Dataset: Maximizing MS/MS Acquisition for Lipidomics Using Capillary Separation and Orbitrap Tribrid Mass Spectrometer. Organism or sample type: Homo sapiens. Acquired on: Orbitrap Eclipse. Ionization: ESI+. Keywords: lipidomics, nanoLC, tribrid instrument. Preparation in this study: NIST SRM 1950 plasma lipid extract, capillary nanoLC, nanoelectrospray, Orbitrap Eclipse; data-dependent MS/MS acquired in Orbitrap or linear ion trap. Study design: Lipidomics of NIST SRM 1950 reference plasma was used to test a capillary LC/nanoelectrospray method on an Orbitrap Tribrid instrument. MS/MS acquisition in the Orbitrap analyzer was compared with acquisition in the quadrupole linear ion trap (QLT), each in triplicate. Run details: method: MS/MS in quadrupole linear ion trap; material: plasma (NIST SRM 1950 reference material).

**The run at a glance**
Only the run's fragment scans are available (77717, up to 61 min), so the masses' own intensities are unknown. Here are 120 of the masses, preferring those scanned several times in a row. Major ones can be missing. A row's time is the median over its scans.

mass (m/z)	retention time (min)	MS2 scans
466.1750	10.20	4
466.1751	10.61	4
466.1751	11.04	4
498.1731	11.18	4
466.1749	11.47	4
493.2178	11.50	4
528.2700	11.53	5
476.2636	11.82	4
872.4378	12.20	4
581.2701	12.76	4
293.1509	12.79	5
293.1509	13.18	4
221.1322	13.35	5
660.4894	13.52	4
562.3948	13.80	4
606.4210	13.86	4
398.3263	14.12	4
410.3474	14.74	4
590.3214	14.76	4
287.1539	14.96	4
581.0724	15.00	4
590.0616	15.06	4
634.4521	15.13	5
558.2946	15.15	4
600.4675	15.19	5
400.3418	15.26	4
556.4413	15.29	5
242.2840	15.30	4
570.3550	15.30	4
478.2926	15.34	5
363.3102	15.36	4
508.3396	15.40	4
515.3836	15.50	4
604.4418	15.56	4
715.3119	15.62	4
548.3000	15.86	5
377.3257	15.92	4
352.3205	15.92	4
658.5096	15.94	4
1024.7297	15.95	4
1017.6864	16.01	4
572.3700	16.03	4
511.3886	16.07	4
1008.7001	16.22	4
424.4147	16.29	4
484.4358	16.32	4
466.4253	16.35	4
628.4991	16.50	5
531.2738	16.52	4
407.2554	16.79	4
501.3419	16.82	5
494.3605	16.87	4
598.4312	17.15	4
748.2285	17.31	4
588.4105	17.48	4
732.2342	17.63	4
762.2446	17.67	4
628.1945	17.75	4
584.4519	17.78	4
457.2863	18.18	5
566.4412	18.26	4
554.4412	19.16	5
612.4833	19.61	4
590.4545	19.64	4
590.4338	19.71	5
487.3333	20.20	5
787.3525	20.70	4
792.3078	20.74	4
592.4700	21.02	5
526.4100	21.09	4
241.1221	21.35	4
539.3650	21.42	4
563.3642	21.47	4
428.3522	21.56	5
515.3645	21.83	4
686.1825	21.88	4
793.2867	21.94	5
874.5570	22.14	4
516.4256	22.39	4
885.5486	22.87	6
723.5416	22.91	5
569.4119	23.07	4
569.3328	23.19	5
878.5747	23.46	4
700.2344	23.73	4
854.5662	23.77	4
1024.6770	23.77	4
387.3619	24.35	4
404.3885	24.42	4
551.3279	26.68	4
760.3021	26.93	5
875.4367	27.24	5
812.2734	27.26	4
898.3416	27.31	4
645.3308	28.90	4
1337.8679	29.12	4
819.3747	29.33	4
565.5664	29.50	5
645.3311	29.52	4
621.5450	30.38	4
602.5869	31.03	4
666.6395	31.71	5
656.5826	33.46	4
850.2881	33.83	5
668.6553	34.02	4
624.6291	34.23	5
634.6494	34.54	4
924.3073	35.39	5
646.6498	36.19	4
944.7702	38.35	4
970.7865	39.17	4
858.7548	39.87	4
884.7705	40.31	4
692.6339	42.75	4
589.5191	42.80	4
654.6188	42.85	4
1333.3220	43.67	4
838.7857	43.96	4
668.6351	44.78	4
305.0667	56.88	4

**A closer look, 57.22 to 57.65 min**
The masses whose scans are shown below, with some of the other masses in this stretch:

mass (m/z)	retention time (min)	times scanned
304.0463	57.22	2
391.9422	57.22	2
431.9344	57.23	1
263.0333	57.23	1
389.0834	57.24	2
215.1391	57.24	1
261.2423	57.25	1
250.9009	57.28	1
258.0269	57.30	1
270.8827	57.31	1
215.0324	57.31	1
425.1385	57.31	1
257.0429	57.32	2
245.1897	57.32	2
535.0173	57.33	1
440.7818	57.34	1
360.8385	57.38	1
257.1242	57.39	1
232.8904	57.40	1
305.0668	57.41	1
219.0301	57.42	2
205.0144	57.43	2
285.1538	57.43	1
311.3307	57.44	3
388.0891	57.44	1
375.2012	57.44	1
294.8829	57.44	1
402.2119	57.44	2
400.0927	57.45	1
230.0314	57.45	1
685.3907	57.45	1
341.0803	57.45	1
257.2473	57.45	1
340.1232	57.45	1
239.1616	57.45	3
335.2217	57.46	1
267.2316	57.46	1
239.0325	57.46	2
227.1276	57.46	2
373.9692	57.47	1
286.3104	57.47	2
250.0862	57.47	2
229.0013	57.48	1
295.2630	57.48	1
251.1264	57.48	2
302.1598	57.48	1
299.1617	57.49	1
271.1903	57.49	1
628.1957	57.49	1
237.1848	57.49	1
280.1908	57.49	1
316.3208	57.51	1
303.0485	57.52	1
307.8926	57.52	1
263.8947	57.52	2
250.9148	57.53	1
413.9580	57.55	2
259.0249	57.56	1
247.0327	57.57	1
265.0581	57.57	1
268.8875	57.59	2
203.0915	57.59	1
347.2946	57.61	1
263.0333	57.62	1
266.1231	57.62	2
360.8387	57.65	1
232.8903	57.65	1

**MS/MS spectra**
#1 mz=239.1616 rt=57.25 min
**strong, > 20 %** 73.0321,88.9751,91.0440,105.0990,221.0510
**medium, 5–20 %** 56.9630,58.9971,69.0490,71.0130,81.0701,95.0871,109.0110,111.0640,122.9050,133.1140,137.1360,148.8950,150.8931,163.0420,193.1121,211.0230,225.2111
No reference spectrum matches. Formula: undetermined.

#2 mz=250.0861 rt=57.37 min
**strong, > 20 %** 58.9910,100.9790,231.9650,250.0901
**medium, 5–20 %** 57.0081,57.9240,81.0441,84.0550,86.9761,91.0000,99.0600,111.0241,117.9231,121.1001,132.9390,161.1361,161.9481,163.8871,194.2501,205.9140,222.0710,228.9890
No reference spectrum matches. Formula: undetermined.

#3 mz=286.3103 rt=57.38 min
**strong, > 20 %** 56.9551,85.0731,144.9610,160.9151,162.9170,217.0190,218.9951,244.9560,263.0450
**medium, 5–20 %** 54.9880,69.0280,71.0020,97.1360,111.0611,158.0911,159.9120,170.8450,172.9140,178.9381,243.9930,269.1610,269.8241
Best ion formula, uncertain: C18H40NO+. Some main peaks are unassigned, so the spectrum may be mixed.

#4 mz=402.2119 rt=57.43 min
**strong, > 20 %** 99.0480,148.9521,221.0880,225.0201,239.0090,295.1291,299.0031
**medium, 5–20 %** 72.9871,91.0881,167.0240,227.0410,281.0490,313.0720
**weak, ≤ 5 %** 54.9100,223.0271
Likely siloxane background ion. This scan alone may not settle the call.

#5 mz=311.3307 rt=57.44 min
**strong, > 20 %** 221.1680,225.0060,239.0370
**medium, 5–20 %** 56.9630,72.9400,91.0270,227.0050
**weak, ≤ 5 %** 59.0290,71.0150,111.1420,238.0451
Likely siloxane background ion. This scan alone may not settle the call.

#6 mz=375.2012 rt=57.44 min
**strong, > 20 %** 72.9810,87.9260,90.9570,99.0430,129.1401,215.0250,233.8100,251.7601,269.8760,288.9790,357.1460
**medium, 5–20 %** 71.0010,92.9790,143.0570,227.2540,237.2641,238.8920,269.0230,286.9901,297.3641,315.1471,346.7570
Best ion formula, uncertain: C18H31O8+. Some main peaks are unassigned, so the spectrum may be mixed.

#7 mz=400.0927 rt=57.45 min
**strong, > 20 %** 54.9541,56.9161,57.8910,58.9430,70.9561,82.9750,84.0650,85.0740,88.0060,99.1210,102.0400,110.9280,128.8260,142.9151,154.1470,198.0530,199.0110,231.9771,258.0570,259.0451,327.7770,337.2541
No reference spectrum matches. Formula: undetermined.

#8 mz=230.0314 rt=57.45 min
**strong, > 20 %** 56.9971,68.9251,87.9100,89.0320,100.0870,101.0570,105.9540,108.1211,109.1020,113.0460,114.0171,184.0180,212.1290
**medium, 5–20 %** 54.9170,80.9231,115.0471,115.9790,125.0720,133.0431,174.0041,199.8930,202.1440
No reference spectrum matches. Formula: undetermined.

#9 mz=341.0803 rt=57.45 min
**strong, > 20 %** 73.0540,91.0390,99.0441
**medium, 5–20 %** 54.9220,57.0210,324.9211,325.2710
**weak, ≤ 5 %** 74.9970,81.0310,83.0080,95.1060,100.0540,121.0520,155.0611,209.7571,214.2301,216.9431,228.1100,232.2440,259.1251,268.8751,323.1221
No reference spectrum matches. Formula: undetermined.

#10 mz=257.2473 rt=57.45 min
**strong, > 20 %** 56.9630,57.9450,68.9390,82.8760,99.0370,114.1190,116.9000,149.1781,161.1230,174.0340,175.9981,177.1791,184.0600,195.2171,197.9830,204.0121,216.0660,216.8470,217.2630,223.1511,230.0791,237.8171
Best ion formula, uncertain: C16H33O2+. Some main peaks are unassigned, so the spectrum may be mixed.

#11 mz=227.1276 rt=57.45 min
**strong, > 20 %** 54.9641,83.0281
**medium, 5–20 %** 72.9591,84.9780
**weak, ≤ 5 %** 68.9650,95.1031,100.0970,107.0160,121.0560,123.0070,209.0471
The ion is C12H19O4+. This scan alone may not settle the call. Some main peaks are unassigned, so the spectrum may be mixed.

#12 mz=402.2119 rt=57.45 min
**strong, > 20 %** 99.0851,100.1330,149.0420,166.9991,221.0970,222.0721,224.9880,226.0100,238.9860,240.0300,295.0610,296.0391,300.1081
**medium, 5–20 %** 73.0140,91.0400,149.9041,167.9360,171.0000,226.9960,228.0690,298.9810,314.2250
Likely siloxane background ion. This scan alone may not settle the call.

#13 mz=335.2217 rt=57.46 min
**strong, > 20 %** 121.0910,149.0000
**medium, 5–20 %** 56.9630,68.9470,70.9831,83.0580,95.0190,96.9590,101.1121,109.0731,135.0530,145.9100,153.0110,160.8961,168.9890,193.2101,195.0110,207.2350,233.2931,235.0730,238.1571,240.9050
Best ion formula, uncertain: C20H31O4+. This scan alone may not settle the call.

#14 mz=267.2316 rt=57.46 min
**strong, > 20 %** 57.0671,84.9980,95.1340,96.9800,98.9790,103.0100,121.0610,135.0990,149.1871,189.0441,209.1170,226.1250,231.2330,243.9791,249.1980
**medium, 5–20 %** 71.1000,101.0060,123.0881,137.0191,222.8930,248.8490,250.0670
Best ion formula, uncertain: C17H31O2+. Some main peaks are unassigned, so the spectrum may be mixed.

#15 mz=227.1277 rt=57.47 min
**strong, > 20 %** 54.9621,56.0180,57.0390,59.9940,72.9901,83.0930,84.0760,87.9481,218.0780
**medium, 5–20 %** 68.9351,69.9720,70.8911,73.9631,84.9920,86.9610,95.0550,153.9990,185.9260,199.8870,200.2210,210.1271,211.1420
The ion is C12H19O4+. This scan alone may not settle the call. Some main peaks are unassigned, so the spectrum may be mixed.

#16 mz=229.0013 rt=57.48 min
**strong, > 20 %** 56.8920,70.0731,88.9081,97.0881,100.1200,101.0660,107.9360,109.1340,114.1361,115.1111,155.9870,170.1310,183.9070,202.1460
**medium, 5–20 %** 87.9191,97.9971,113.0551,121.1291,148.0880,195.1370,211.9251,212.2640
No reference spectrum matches. Formula: undetermined.

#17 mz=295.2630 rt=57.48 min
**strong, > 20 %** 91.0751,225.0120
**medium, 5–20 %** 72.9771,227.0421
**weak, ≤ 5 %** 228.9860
Likely siloxane background ion. This scan alone may not settle the call.

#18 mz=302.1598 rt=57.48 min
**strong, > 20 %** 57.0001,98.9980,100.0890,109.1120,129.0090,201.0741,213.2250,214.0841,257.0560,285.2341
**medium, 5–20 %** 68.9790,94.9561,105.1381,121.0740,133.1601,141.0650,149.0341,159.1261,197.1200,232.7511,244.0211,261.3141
The ion is C14H24NO6+. This scan alone may not settle the call. Some main peaks are unassigned, so the spectrum may be mixed.

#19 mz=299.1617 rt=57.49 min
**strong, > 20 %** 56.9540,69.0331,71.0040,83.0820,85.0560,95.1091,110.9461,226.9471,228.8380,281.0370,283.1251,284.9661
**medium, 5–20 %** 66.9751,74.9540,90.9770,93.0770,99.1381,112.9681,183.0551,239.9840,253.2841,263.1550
Best ion formula, uncertain: C17H24NaO3+. This ion alone may not settle the call.

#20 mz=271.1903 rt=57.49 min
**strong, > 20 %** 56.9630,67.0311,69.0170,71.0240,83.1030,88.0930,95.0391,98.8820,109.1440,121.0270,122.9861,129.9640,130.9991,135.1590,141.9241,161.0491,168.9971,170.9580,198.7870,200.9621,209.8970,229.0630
Best ion formula, uncertain: C15H27O4+. Some main peaks are unassigned, so the spectrum may be mixed.

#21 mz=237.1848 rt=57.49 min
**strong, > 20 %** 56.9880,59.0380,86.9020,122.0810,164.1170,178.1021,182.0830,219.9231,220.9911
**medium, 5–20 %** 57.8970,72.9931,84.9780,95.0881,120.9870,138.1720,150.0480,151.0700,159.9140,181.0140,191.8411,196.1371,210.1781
Best ion formula, uncertain: C15H25O2+. Some main peaks are unassigned, so the spectrum may be mixed.

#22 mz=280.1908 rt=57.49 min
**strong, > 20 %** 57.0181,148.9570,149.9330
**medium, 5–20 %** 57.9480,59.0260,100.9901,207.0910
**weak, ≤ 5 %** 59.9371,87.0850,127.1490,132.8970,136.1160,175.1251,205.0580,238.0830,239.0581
Best ion formula, uncertain: C16H26NO3+. Some main peaks are unassigned, so the spectrum may be mixed.

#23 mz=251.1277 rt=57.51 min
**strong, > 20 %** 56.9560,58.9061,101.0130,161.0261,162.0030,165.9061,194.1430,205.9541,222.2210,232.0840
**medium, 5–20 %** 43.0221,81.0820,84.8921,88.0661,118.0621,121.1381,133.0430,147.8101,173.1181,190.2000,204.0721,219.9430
Best ion formula, uncertain: C14H19O4+. Some main peaks are unassigned, so the spectrum may be mixed.

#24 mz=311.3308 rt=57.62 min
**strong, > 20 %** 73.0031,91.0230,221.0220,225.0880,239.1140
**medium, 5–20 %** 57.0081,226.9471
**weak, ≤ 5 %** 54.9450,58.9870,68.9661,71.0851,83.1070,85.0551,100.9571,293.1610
Likely siloxane background ion. This scan alone may not settle the call.

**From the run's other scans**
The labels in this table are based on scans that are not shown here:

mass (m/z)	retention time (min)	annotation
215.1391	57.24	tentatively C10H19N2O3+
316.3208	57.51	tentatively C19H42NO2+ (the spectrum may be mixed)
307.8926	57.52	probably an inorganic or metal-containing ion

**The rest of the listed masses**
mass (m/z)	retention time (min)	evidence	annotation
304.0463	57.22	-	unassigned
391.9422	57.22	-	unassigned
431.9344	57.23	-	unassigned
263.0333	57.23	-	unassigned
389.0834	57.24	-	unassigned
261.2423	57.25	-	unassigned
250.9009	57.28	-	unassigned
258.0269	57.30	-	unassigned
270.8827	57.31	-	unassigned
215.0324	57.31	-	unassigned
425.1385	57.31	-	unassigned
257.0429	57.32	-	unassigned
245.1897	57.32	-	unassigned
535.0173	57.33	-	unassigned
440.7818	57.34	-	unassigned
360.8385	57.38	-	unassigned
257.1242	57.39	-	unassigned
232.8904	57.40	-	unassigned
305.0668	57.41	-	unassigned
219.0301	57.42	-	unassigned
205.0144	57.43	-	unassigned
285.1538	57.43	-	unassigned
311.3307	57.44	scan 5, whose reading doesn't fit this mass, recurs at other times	unassigned (perhaps background, or a peak's tail)
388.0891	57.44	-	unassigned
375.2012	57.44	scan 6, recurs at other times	tentatively C18H31O8+ (the spectrum may be mixed) (perhaps background, or a peak's tail)
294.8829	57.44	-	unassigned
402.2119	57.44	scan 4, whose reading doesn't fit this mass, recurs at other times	unassigned (perhaps background, or a peak's tail)
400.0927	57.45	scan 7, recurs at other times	unassigned (perhaps background, or a peak's tail)
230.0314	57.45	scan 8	unassigned
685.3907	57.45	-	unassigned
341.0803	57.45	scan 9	unassigned
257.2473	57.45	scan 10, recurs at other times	tentatively C16H33O2+ (the spectrum may be mixed) (perhaps background, or a peak's tail)
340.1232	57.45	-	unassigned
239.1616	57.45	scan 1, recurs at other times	unassigned (perhaps background, or a peak's tail)
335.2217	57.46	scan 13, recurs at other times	tentatively C20H31O4+ (perhaps background, or a peak's tail)
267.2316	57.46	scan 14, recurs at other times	tentatively C17H31O2+ (the spectrum may be mixed) (perhaps background, or a peak's tail)
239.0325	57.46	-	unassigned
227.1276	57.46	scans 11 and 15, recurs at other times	probably C12H19O4+ (the spectrum may be mixed) (perhaps background, or a peak's tail)
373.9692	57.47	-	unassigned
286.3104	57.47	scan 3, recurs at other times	tentatively C18H40NO+ (the spectrum may be mixed) (perhaps background, or a peak's tail)
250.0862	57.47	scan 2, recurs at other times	unassigned (perhaps background, or a peak's tail)
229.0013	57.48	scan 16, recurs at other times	unassigned (perhaps background, or a peak's tail)
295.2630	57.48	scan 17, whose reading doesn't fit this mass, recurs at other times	unassigned (perhaps background, or a peak's tail)
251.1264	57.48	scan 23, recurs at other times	tentatively C14H19O4+ (the spectrum may be mixed) (perhaps background, or a peak's tail)
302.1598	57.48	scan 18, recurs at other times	probably C14H24NO6+ (the spectrum may be mixed) (perhaps background, or a peak's tail)
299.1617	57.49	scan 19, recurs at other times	tentatively C17H24NaO3+ (perhaps background, or a peak's tail)
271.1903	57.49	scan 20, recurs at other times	tentatively C15H27O4+ (the spectrum may be mixed) (perhaps background, or a peak's tail)
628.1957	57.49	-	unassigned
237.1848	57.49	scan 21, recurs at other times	tentatively C15H25O2+ (the spectrum may be mixed) (perhaps background, or a peak's tail)
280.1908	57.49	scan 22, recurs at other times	tentatively C16H26NO3+ (the spectrum may be mixed) (perhaps background, or a peak's tail)
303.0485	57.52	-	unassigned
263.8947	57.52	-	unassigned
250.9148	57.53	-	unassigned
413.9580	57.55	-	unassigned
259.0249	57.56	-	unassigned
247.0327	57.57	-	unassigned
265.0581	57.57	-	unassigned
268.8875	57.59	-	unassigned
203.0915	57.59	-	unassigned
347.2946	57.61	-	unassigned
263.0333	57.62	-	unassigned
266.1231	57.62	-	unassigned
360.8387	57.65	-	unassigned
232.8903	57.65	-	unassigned